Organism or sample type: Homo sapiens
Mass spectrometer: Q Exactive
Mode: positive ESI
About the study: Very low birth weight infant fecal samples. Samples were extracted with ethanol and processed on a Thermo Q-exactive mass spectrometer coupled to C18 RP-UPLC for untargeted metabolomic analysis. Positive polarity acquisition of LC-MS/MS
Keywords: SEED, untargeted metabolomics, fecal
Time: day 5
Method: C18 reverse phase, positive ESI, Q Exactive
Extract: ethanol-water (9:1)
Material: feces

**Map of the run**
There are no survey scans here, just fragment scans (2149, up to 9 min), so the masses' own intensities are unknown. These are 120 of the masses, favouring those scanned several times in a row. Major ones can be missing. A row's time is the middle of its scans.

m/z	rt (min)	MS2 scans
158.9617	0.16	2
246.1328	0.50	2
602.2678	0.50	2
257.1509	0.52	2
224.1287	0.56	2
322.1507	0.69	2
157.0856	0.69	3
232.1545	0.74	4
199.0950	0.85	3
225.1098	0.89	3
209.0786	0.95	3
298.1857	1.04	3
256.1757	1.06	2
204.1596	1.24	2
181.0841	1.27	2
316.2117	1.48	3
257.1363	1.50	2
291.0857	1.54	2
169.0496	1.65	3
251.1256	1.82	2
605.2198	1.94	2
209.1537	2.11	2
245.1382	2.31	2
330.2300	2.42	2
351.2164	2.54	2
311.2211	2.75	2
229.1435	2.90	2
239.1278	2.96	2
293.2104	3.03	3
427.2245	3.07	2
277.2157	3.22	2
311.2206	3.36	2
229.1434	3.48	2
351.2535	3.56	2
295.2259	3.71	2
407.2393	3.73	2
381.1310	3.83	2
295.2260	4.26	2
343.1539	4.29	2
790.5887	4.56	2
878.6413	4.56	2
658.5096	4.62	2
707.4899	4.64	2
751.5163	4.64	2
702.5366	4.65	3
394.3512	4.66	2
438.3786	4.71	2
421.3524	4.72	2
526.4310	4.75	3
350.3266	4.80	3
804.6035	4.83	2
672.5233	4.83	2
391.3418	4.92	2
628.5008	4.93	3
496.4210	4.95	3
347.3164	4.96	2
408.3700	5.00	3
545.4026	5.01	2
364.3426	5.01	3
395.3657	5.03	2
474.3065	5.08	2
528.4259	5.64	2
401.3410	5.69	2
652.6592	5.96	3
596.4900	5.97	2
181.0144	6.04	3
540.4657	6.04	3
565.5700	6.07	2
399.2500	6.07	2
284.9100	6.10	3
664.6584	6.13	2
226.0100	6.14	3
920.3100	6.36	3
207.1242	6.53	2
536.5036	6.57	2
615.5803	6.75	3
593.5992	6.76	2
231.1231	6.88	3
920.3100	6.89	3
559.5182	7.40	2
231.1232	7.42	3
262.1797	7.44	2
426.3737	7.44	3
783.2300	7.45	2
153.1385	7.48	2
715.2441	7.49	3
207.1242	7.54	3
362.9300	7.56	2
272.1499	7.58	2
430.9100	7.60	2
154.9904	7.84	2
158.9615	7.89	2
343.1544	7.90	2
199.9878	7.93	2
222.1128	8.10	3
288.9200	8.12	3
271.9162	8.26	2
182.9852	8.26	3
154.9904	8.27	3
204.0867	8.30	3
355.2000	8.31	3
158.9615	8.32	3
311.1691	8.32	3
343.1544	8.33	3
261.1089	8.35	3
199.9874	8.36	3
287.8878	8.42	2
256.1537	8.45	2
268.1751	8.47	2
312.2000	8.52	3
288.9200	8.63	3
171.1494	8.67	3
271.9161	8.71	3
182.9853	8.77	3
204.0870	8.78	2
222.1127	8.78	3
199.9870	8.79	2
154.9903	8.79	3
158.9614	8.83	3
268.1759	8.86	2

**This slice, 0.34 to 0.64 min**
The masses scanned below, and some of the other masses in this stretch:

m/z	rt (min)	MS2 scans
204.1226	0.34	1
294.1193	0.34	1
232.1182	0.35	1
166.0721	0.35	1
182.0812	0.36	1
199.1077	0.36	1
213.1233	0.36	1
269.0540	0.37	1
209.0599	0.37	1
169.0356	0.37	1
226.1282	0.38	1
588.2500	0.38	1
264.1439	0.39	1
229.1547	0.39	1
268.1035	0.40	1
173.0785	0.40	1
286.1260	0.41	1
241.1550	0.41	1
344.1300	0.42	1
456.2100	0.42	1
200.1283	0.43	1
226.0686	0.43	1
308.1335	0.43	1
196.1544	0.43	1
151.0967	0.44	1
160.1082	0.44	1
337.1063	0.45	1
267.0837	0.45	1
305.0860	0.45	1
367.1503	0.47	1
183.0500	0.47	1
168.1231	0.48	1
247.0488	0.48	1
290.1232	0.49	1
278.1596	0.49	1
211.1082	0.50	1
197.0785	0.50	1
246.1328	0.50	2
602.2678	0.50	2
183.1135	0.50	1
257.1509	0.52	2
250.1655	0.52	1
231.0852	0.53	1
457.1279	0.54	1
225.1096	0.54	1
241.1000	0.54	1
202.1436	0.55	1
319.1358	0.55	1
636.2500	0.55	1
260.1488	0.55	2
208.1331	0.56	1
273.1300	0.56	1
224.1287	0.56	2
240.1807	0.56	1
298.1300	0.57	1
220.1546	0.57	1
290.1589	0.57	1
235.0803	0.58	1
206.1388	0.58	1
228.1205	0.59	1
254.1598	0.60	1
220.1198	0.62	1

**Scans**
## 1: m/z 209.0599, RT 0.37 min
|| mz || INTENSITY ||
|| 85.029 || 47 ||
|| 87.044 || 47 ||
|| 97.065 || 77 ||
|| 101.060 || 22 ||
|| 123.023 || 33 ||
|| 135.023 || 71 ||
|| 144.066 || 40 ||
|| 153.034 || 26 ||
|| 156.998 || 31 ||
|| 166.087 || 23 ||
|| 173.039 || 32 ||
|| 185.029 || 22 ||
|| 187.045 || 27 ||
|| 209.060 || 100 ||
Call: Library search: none. Formula: undetermined. Losses from the precursor: 2 H2O to 173.039. Low-mass fragments fit 144.066 C6H10NO3+, 87.044 C4H7O2+, 85.029 C4H5O2+.

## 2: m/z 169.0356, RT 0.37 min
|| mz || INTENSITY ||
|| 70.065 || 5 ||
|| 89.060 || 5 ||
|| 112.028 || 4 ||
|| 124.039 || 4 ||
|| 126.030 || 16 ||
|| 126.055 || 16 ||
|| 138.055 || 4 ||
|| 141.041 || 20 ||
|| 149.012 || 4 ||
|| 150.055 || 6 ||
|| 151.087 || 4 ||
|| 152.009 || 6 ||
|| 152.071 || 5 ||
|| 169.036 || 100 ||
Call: [M+H]+ of C5H4N4O3; best candidate, uncertain: Uric acid, O=c1[nH]c(=O)c2[nH]c(O)nc2[nH]1.

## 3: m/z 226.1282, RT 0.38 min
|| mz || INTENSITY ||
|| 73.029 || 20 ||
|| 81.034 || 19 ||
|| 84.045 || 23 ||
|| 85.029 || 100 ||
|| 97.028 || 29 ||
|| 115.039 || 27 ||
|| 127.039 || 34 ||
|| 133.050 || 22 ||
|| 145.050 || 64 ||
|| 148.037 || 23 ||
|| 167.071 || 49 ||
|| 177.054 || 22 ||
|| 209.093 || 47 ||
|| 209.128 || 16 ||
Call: The ion is C8H20NO6+. This scan alone may not settle the call. Confidence 0.91.
Peak formulas, by exact mass: 73.029 C3H5O2+ | 81.034 C5H5O+ | 85.029 C4H5O2+ | 97.028 C5H5O2+ | 115.039 C5H7O3+ | 127.039 C6H7O3+ | 133.050 C5H9O4+ | 145.050 C6H9O4+

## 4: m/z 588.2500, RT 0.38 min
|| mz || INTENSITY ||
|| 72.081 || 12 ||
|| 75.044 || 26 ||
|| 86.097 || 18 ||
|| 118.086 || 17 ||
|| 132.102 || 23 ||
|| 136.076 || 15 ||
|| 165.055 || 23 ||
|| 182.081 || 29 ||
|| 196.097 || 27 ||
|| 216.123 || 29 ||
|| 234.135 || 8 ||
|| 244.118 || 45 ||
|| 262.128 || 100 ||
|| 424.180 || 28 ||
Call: Likely formula C23H41NO16 ([M+H]+, ion C23H42NO16+). Confidence 0.91.
Peak formulas, by exact mass: 72.081 C4H10N+ | 75.044 C3H7O2+ | 86.097 C5H12N+ | 118.086 C5H12NO2+ | 132.102 C6H14NO2+ | 136.076 C8H10NO+ | 165.055 C9H9O3+ | 182.081 C9H12NO3+ | 196.097 C10H14NO3+ | 216.123 C10H18NO4+ | 234.135 C10H20NO5+ | 244.118 C11H18NO5+ | 262.128 C11H20NO6+ | 424.180 C17H30NO11+

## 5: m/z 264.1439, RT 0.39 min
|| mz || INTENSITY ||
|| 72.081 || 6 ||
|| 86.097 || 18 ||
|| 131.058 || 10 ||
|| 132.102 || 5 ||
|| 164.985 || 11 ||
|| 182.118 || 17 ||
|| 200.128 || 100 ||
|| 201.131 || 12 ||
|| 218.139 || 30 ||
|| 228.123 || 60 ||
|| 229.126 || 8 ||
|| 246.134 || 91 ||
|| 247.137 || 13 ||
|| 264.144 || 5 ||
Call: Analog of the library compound (CC(C)CC(NC(C=O)C(O)C(O)C(O)CO)C(=O)O); mass difference -30.0106, -CH2O. That gives C11H21NO6 ([M+H]+). The link is tentative.
Peak formulas, by exact mass: 86.097 C5H12N+ | 132.102 C6H14NO2+ | 182.118 C10H16NO2+ | 200.128 C10H18NO3+ (loss of CH2O2 + H2O) | 218.139 C10H20NO4+ (loss of CH2O2) | 228.123 C11H18NO4+ (loss of 2 H2O) | 246.134 C11H20NO5+ (loss of H2O) | 264.144 C11H22NO6+ precursor

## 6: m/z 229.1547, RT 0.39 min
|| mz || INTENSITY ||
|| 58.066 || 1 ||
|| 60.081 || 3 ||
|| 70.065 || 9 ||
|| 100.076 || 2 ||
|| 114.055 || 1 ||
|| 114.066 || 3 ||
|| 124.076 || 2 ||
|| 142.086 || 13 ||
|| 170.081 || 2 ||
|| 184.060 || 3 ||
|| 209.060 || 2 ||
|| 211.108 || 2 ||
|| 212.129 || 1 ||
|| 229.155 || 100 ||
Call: [M]+ of C11H21N2O3; best candidate, uncertain: Tmap, CC(C(=O)N1CCCC1C(=O)[O-])[N+](C)(C)C. Confidence 0.63. Class: Carboxylic acids and derivatives.
Peak formulas, by exact mass: 58.066 C3H8N+ | 60.081 C3H10N+ | 70.065 C4H8N+ | 100.076 C5H10NO+ | 114.055 C5H8NO2+ | 124.076 C7H10NO+ | 142.086 C7H12NO2+ (loss of C4H9NO) | 170.081 C8H12NO3+ (loss of C3H9N) | 212.129 C11H18NO3+ (loss of NH3) | 229.155 C11H21N2O3+ precursor
Structure candidates for C11H20N2O3 [M]+, most likely first: Tmap, CC(C(=O)N1CCCC1C(=O)[O-])[N+](C)(C)C (63%) | not listed (37%)

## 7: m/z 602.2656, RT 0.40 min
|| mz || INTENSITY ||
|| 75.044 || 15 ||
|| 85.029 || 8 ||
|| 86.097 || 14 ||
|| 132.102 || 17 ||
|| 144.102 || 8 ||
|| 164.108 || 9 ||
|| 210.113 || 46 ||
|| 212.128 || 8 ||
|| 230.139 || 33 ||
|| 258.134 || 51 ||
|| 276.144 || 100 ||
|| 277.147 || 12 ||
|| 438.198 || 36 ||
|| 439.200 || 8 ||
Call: Likely formula C24H43NO16 ([M+H]+, ion C24H44NO16+). Confidence 0.81.
Peak formulas, by exact mass: 75.044 C3H7O2+ | 85.029 C4H5O2+ | 86.097 C5H12N+ | 132.102 C6H14NO2+ | 144.102 C7H14NO2+ | 164.108 C10H14NO+ | 210.113 C11H16NO3+ | 212.128 C11H18NO3+ | 230.139 C11H20NO4+ | 258.134 C12H20NO5+ | 276.144 C12H22NO6+ | 438.198 C18H32NO11+

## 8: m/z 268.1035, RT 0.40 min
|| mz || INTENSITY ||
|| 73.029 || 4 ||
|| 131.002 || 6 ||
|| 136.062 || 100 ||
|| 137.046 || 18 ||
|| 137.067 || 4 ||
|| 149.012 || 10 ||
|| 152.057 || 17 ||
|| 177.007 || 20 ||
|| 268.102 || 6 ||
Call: [M+H]+ of C10H13N5O4; best candidate, uncertain: Adenosine, Nc1ncnc2c1ncn2C1OC(CO)C(O)C1O. Confidence 0.66. Class: Purine nucleosides.
Peak formulas, by exact mass: 73.029 C3H5O2+ | 136.062 C5H6N5+ | 137.046 C5H5N4O+ | 152.057 C5H6N5O+ | 268.102 C10H14N5O4+ precursor
Structure candidates for C10H13N5O4 [M+H]+, most likely first: Adenosine, Nc1ncnc2c1ncn2C1OC(CO)C(O)C1O (66%) | not listed (34%)

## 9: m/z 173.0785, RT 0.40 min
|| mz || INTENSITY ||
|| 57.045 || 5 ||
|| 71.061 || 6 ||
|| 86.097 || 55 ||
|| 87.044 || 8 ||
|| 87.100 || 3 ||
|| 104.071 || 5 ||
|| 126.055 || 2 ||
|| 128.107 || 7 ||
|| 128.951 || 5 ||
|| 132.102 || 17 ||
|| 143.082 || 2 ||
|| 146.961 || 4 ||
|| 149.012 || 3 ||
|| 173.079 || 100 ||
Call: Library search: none. Formula: undetermined. Low-mass fragments fit 104.071 C4H10NO2+, 71.061 C3H7N2+, 57.045 C2H5N2+.

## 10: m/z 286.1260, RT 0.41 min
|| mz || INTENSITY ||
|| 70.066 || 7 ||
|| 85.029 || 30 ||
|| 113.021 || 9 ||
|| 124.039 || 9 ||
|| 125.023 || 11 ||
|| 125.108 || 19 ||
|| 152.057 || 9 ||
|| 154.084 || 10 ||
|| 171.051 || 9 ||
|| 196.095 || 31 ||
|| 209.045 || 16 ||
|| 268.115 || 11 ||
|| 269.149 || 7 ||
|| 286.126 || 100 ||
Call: Appears at about the same time as scan 5, and the two masses fit one molecule, C11H21NO6, as [M+H]+ there and [M+Na]+ here. That would make the ion C11H21NNaO6+.
Peak formulas, by exact mass: 70.066 C4H8N+ | 85.029 C4H5O2+ | 113.021 C3H6NaO3+ | 124.039 C6H6NO2+ | 125.023 C6H5O3+ | 154.084 C6H13NNaO2+ | 196.095 C8H15NNaO3+ (loss of C3H6O3) | 268.115 C11H19NNaO5+ (loss of H2O) | 286.126 C11H21NNaO6+ precursor

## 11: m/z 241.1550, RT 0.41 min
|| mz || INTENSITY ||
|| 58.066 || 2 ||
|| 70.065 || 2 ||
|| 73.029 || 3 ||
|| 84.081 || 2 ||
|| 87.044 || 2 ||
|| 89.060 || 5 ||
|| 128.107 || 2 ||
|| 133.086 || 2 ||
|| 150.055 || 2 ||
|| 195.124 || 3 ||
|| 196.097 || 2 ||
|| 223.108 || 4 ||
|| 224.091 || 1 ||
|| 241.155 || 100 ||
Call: Likely formula C12H17NO3 ([M+NH4]+, ion C12H21N2O3+). Confidence 0.73.
Peak formulas, by exact mass: 58.066 C3H8N+ | 70.065 C4H8N+ | 73.029 C3H5O2+ | 84.081 C5H10N+ | 87.044 C4H7O2+ | 128.107 C7H14NO+ | 196.097 C10H14NO3+ (loss of C2H7N) | 241.155 C12H21N2O3+ precursor

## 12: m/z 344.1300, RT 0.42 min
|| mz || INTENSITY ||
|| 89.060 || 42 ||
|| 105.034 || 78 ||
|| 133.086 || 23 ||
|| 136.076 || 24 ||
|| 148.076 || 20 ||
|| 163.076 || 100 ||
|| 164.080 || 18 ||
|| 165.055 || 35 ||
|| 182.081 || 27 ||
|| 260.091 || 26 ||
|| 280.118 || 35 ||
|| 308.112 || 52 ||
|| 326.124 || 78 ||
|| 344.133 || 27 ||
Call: Ion formula probably C15H22NO8+. Confidence 0.61.
Peak formulas, by exact mass: 89.060 C4H9O2+ | 105.034 C7H5O+ | 133.086 C6H13O3+ | 136.076 C8H10NO+ | 148.076 C9H10NO+ | 163.076 C10H11O2+ | 165.055 C9H9O3+ | 182.081 C9H12NO3+ | 260.091 C14H14NO4+ | 280.118 C14H18NO5+ (loss of CH2O2 + H2O) | 308.112 C15H18NO6+ (loss of 2 H2O) | 326.124 C15H20NO7+ (loss of H2O) | 344.133 C15H22NO8+ precursor

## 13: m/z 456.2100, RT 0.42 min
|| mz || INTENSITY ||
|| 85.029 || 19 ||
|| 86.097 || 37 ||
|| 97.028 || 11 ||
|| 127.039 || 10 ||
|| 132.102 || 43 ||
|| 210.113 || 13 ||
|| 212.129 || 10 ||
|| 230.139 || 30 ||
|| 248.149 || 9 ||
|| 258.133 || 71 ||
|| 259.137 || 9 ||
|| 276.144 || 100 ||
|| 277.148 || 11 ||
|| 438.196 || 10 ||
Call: Likely formula C18H33NO12 ([M+H]+, ion C18H34NO12+). Confidence 0.97.
Peak formulas, by exact mass: 85.029 C4H5O2+ | 86.097 C5H12N+ | 97.028 C5H5O2+ | 127.039 C6H7O3+ | 132.102 C6H14NO2+ | 210.113 C11H16NO3+ | 212.129 C11H18NO3+ | 230.139 C11H20NO4+ | 248.149 C11H22NO5+ | 258.133 C12H20NO5+ | 276.144 C12H22NO6+ | 438.196 C18H32NO11+ (loss of H2O)
Structure candidates for C18H33NO12 [M+H]+, most likely first: CC(C)CC(NCC1(O)OCC(O)C(OC2OC(CO)C(O)C(O)C2O)C1O)C(=O)O (23%) | CC(C)CC(NCC1(O)OC(CO)C(OC2OC(CO)C(O)C(O)C2O)C1O)C(=O)O (13%) | not listed (64%)

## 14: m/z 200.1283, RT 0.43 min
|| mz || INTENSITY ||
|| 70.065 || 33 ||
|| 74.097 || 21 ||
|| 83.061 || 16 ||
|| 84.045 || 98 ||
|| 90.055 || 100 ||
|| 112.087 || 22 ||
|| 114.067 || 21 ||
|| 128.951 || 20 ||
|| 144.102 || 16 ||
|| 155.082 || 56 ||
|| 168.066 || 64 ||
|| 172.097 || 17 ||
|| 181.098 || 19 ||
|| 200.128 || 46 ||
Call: Likely formula C10H17NO3 ([M+H]+, ion C10H18NO3+). Confidence 0.87.
Peak formulas, by exact mass: 70.065 C4H8N+ | 74.097 C4H12N+ | 84.045 C4H6NO+ | 90.055 C3H8NO2+ | 144.102 C7H14NO2+ (loss of C3H4O) | 172.097 C8H14NO3+ (loss of C2H4) | 200.128 C10H18NO3+ precursor

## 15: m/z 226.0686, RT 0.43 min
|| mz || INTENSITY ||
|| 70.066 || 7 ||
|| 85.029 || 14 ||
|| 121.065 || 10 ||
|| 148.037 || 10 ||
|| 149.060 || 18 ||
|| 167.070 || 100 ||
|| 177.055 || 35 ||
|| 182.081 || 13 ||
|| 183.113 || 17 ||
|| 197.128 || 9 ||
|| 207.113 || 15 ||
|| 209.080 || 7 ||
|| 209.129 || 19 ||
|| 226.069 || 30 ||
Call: Ion formula probably C8H13NNaO5+. This scan alone may not settle the call. Some main peaks are unassigned, so the spectrum may be mixed.

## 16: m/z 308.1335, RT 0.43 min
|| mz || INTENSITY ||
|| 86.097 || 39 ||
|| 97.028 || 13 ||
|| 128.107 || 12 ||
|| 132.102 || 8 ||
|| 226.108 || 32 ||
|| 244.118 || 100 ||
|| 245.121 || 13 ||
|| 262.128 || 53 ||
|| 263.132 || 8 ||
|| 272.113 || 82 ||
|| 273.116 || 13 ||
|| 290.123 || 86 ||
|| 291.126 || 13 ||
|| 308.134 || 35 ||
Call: Level 3: related to the [M+H]+ ion of a known compound, CC(C)CC(NC(C=O)C(O)C(O)C(O)CO)C(=O)O, with +O -H2 (+13.9793 Da). Likely C12H21NO8, observed as [M+H]+. The scaffold is a hypothesis.
Peak formulas, by exact mass: 86.097 C5H12N+ | 97.028 C5H5O2+ | 128.107 C7H14NO+ | 132.102 C6H14NO2+ | 226.108 C11H16NO4+ | 244.118 C11H18NO5+ (loss of CH2O2 + H2O) | 262.128 C11H20NO6+ (loss of CH2O2) | 272.113 C12H18NO6+ (loss of 2 H2O) | 290.123 C12H20NO7+ (loss of H2O) | 308.134 C12H22NO8+ precursor

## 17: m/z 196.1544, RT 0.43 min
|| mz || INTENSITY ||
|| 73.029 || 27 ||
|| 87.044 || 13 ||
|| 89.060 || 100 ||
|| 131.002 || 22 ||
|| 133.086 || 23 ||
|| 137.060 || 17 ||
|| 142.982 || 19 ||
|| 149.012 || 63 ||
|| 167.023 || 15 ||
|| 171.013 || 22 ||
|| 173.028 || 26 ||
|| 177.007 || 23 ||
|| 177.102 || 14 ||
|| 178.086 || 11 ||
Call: [M+NH4]+ of C8H18O4; best candidate, uncertain: 2-[2-(2-Ethoxyethoxy)ethoxy]ethanol, CCOCCOCCOCCO.

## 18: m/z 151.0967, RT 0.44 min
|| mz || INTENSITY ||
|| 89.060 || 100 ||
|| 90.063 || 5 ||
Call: Likely formula C6H14O4 ([M+H]+, ion C6H15O4+). This scan alone may not settle the call. Confidence 0.84.
Peak formulas, by exact mass: 89.060 C4H9O2+ (loss of C2H6O2)
Structure candidates for C6H14O4 [M+H]+, most likely first: Triethylene glycol, OCCOCCOCCO (44%) | not listed (56%)

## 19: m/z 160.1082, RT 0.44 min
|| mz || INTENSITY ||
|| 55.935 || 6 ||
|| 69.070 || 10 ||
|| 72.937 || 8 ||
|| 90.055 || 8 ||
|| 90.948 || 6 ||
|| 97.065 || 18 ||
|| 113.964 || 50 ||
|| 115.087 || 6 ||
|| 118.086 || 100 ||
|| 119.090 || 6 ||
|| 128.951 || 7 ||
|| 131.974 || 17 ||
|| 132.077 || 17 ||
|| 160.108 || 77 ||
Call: Likely formula C6H13N3O2 ([M+H]+, ion C6H14N3O2+). Confidence 0.94.
Peak formulas, by exact mass: 69.070 C5H9+ (loss of CH5N3O2) | 90.055 C3H8NO2+ (loss of C3H6N2) | 115.087 C5H11N2O+ (loss of CH3NO) | 118.086 C5H12NO2+ (loss of CH2N2) | 132.077 C4H10N3O2+ (loss of C2H4) | 160.108 C6H14N3O2+ precursor
Structure candidates for C6H13N3O2 [M+H]+, most likely first: ethyl 2-[carbamimidoyl(methyl)amino]acetate, CCOC(=O)CN(C)C(=N)N (42%) | not listed (58%)

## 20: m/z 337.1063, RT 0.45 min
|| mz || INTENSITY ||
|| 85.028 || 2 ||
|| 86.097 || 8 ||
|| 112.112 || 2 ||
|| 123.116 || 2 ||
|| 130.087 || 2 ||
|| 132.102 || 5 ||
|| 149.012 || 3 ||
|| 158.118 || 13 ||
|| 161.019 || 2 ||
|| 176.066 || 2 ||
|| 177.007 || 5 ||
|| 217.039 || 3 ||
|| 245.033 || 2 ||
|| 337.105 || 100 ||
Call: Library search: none. Formula: undetermined. Low-mass fragments fit 130.087 C6H12NO2+, 112.112 C7H14N+, 86.097 C5H12N+, 85.028 C4H5O2+. Possible markers: 86.097 (leucine or isoleucine immonium).

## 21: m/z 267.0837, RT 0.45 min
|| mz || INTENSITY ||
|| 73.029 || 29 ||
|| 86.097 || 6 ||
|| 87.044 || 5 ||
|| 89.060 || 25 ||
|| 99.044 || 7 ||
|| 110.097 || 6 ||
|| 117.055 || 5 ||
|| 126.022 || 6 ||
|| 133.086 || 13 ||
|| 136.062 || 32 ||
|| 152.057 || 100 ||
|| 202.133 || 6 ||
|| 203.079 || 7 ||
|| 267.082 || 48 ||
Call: Ion formula probably C11H16NaO6+. This scan alone may not settle the call.

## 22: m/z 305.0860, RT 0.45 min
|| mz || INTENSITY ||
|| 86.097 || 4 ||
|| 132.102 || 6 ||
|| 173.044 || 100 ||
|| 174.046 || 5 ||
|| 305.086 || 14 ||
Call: Likely formula C11H14N4O5 ([M+Na]+, ion C11H14N4NaO5+). Confidence 0.86.
Peak formulas, by exact mass: 86.097 C5H12N+ | 173.044 C6H6N4NaO+ | 305.086 C11H14N4NaO5+ precursor
Structure candidates for C11H14N4O5 [M+Na]+, most likely first: 1-Methylinosine, Cn1cnc2c(ncn2C2OC(CO)C(O)C2O)c1=O (8%) | 6-O-methylinosine, COc1ncnc2c1ncn2C1OC(CO)C(O)C1O (3%) | not listed (89%)

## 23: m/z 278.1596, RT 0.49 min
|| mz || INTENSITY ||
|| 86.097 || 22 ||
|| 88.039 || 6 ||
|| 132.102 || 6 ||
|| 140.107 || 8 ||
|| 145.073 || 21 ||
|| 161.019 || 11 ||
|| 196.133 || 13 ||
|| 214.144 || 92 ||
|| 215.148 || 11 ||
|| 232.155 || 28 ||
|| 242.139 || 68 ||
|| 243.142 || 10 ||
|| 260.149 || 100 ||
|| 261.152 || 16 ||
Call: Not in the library, but it fragments like a known compound (CC(C)CC(NC(C=O)C(O)C(O)C(O)CO)C(=O)O) offset by -15.9949 = -O. Formula C12H23NO6, [M+H]+. Treat the relationship as a lead only.
Peak formulas, by exact mass: 86.097 C5H12N+ | 132.102 C6H14NO2+ | 140.107 C8H14NO+ | 196.133 C11H18NO2+ | 214.144 C11H20NO3+ (loss of CH2O2 + H2O) | 232.155 C11H22NO4+ (loss of CH2O2) | 242.139 C12H20NO4+ (loss of 2 H2O) | 260.149 C12H22NO5+ (loss of H2O)

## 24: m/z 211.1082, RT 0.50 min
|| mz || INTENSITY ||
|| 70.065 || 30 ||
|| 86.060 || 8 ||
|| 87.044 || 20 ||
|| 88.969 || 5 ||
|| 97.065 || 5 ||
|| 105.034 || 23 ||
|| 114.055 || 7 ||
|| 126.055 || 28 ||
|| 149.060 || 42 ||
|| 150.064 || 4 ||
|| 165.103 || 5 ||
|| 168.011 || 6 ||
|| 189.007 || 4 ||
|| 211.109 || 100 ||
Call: Ion formula probably C10H15N2O3+. This scan alone may not settle the call. Confidence 0.75.
Peak formulas, by exact mass: 70.065 C4H8N+ | 86.060 C4H8NO+ | 87.044 C4H7O2+ | 97.065 C6H9O+ | 105.034 C7H5O+ | 114.055 C5H8NO2+ (loss of C5H7NO) | 126.055 C6H8NO2+ (loss of C4H7NO) | 149.060 C9H9O2+ (loss of CH6N2O) | 165.103 C9H13N2O+ (loss of CH2O2) | 211.109 C10H15N2O3+ precursor

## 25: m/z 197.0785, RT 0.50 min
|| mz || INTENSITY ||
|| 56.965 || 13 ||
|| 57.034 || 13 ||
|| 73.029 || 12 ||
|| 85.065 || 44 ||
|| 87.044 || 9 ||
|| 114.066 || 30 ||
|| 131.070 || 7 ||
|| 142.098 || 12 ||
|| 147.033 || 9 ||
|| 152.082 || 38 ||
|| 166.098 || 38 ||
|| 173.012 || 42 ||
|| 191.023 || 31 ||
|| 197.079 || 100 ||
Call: Likely formula C8H14O4 ([M+Na]+, ion C8H14NaO4+). This scan alone may not settle the call. Confidence 0.75.
Peak formulas, by exact mass: 57.034 C3H5O+ | 73.029 C3H5O2+ | 85.065 C5H9O+ | 87.044 C4H7O2+ | 131.070 C6H11O3+ (loss of C2H3NaO) | 197.079 C8H14NaO4+ precursor

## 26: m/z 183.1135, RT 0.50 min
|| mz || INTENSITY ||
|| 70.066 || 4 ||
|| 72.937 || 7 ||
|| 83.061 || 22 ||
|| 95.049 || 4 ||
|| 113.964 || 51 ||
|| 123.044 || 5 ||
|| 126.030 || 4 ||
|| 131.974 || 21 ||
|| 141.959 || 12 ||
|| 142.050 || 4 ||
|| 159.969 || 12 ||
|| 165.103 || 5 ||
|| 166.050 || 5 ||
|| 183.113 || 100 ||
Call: Ion formula probably C9H15N2O2+. This spectrum alone may not be enough to confirm it.

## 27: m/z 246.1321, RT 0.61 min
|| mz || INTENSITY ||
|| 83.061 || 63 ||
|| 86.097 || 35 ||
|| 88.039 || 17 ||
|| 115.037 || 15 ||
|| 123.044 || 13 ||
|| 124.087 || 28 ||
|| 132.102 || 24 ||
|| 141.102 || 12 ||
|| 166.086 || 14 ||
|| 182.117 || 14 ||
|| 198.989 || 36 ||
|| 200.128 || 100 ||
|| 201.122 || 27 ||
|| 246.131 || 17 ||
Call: Likely formula C11H19NO5 ([M+H]+, ion C11H20NO5+). Confidence 0.97.
Peak formulas, by exact mass: 86.097 C5H12N+ | 88.039 C3H6NO2+ | 123.044 C7H7O2+ | 132.102 C6H14NO2+ | 166.086 C9H12NO2+ | 182.117 C10H16NO2+ (loss of CH2O2 + H2O) | 200.128 C10H18NO3+ (loss of CH2O2) | 246.131 C11H20NO5+ precursor

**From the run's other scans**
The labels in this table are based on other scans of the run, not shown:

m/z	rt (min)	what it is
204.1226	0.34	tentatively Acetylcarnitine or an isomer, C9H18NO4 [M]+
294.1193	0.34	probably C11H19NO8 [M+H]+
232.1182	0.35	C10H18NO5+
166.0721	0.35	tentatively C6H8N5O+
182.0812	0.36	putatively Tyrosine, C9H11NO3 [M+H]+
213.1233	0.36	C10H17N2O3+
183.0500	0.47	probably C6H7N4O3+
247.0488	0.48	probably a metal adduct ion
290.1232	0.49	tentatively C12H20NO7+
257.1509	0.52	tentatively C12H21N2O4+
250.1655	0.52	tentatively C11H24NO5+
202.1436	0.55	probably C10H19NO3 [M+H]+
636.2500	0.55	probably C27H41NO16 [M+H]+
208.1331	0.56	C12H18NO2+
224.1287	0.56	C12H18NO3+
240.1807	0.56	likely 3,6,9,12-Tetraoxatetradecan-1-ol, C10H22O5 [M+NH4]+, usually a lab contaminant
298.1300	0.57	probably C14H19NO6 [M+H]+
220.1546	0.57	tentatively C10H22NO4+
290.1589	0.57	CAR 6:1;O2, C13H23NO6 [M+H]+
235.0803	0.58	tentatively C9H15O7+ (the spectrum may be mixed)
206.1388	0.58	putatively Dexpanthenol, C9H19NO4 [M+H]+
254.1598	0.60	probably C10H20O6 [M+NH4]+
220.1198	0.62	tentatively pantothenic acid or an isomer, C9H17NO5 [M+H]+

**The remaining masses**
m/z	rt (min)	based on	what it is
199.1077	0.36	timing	probably [M+NH4]+ of the molecule that gives 182.0812 (putatively Tyrosine)
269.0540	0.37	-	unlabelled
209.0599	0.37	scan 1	unlabelled
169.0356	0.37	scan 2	tentatively Uric acid, C5H4N4O3 [M+H]+
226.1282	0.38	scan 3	probably C8H20NO6+
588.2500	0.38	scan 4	probably C23H41NO16 [M+H]+
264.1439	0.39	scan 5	probably C11H21NO6 [M+H]+
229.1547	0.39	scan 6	tentatively Tmap, C11H21N2O3 [M]+
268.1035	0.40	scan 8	tentatively Adenosine, C10H13N5O4 [M+H]+
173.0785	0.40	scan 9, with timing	probably [M+Na]+ of the molecule that gives 151.0967 (C6H14O4)
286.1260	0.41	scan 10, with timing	probably [M+Na]+ of the molecule that gives 264.1439 (C11H21NO6)
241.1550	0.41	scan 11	probably C12H17NO3 [M+NH4]+
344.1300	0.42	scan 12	tentatively C15H22NO8+
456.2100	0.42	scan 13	probably C18H33NO12 [M+H]+
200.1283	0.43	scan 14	probably C10H17NO3 [M+H]+
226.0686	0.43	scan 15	tentatively C8H13NNaO5+ (the spectrum may be mixed)
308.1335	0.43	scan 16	probably C12H21NO8 [M+H]+
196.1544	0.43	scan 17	tentatively 2-[2-(2-Ethoxyethoxy)ethoxy]ethanol, C8H18O4 [M+NH4]+, usually a lab contaminant
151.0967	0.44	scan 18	probably C6H14O4 [M+H]+
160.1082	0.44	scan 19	probably C6H13N3O2 [M+H]+
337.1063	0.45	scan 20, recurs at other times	unlabelled (perhaps background, or a peak's tail)
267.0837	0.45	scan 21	tentatively C11H16NaO6+
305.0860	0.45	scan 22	probably C11H14N4O5 [M+Na]+
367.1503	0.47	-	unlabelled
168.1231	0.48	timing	probably [M+NH4]+ of the molecule that gives 151.0967 (C6H14O4)
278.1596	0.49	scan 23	probably C12H23NO6 [M+H]+
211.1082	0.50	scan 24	tentatively C10H15N2O3+
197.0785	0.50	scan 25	probably C8H14O4 [M+Na]+
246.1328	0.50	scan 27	probably C11H19NO5 [M+H]+
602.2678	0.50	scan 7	probably C24H43NO16 [M+H]+
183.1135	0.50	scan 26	tentatively C9H15N2O2+
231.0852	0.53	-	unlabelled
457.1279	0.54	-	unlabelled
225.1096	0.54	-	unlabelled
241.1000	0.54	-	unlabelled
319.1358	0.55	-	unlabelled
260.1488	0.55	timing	probably [M+H-H2O]+ of the molecule that gives 278.1596 (C12H23NO6)
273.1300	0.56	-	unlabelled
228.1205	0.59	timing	probably [M+Na]+ of the molecule that gives 206.1388 (putatively Dexpanthenol)

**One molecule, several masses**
- At 0.36 min, 2 masses probably come from one molecule, putatively Tyrosine (C9H11NO3): 182.0812 [M+H]+ and 199.1077 [M+NH4]+.
- At 0.39 min, 2 masses probably come from one molecule, C11H21NO6: 264.1439 [M+H]+ and 286.1260 [M+Na]+.
- At 0.44 min, 3 masses probably come from one molecule, C6H14O4: 151.0967 [M+H]+, 173.0785 [M+Na]+ and 168.1231 [M+NH4]+.
- At 0.49 min, 2 masses probably come from one molecule, C12H23NO6: 278.1596 [M+H]+ and 260.1488 [M+H-H2O]+.
- At 0.58 min, 2 masses probably come from one molecule, putatively Dexpanthenol (C9H19NO4): 206.1388 [M+H]+ and 228.1205 [M+Na]+.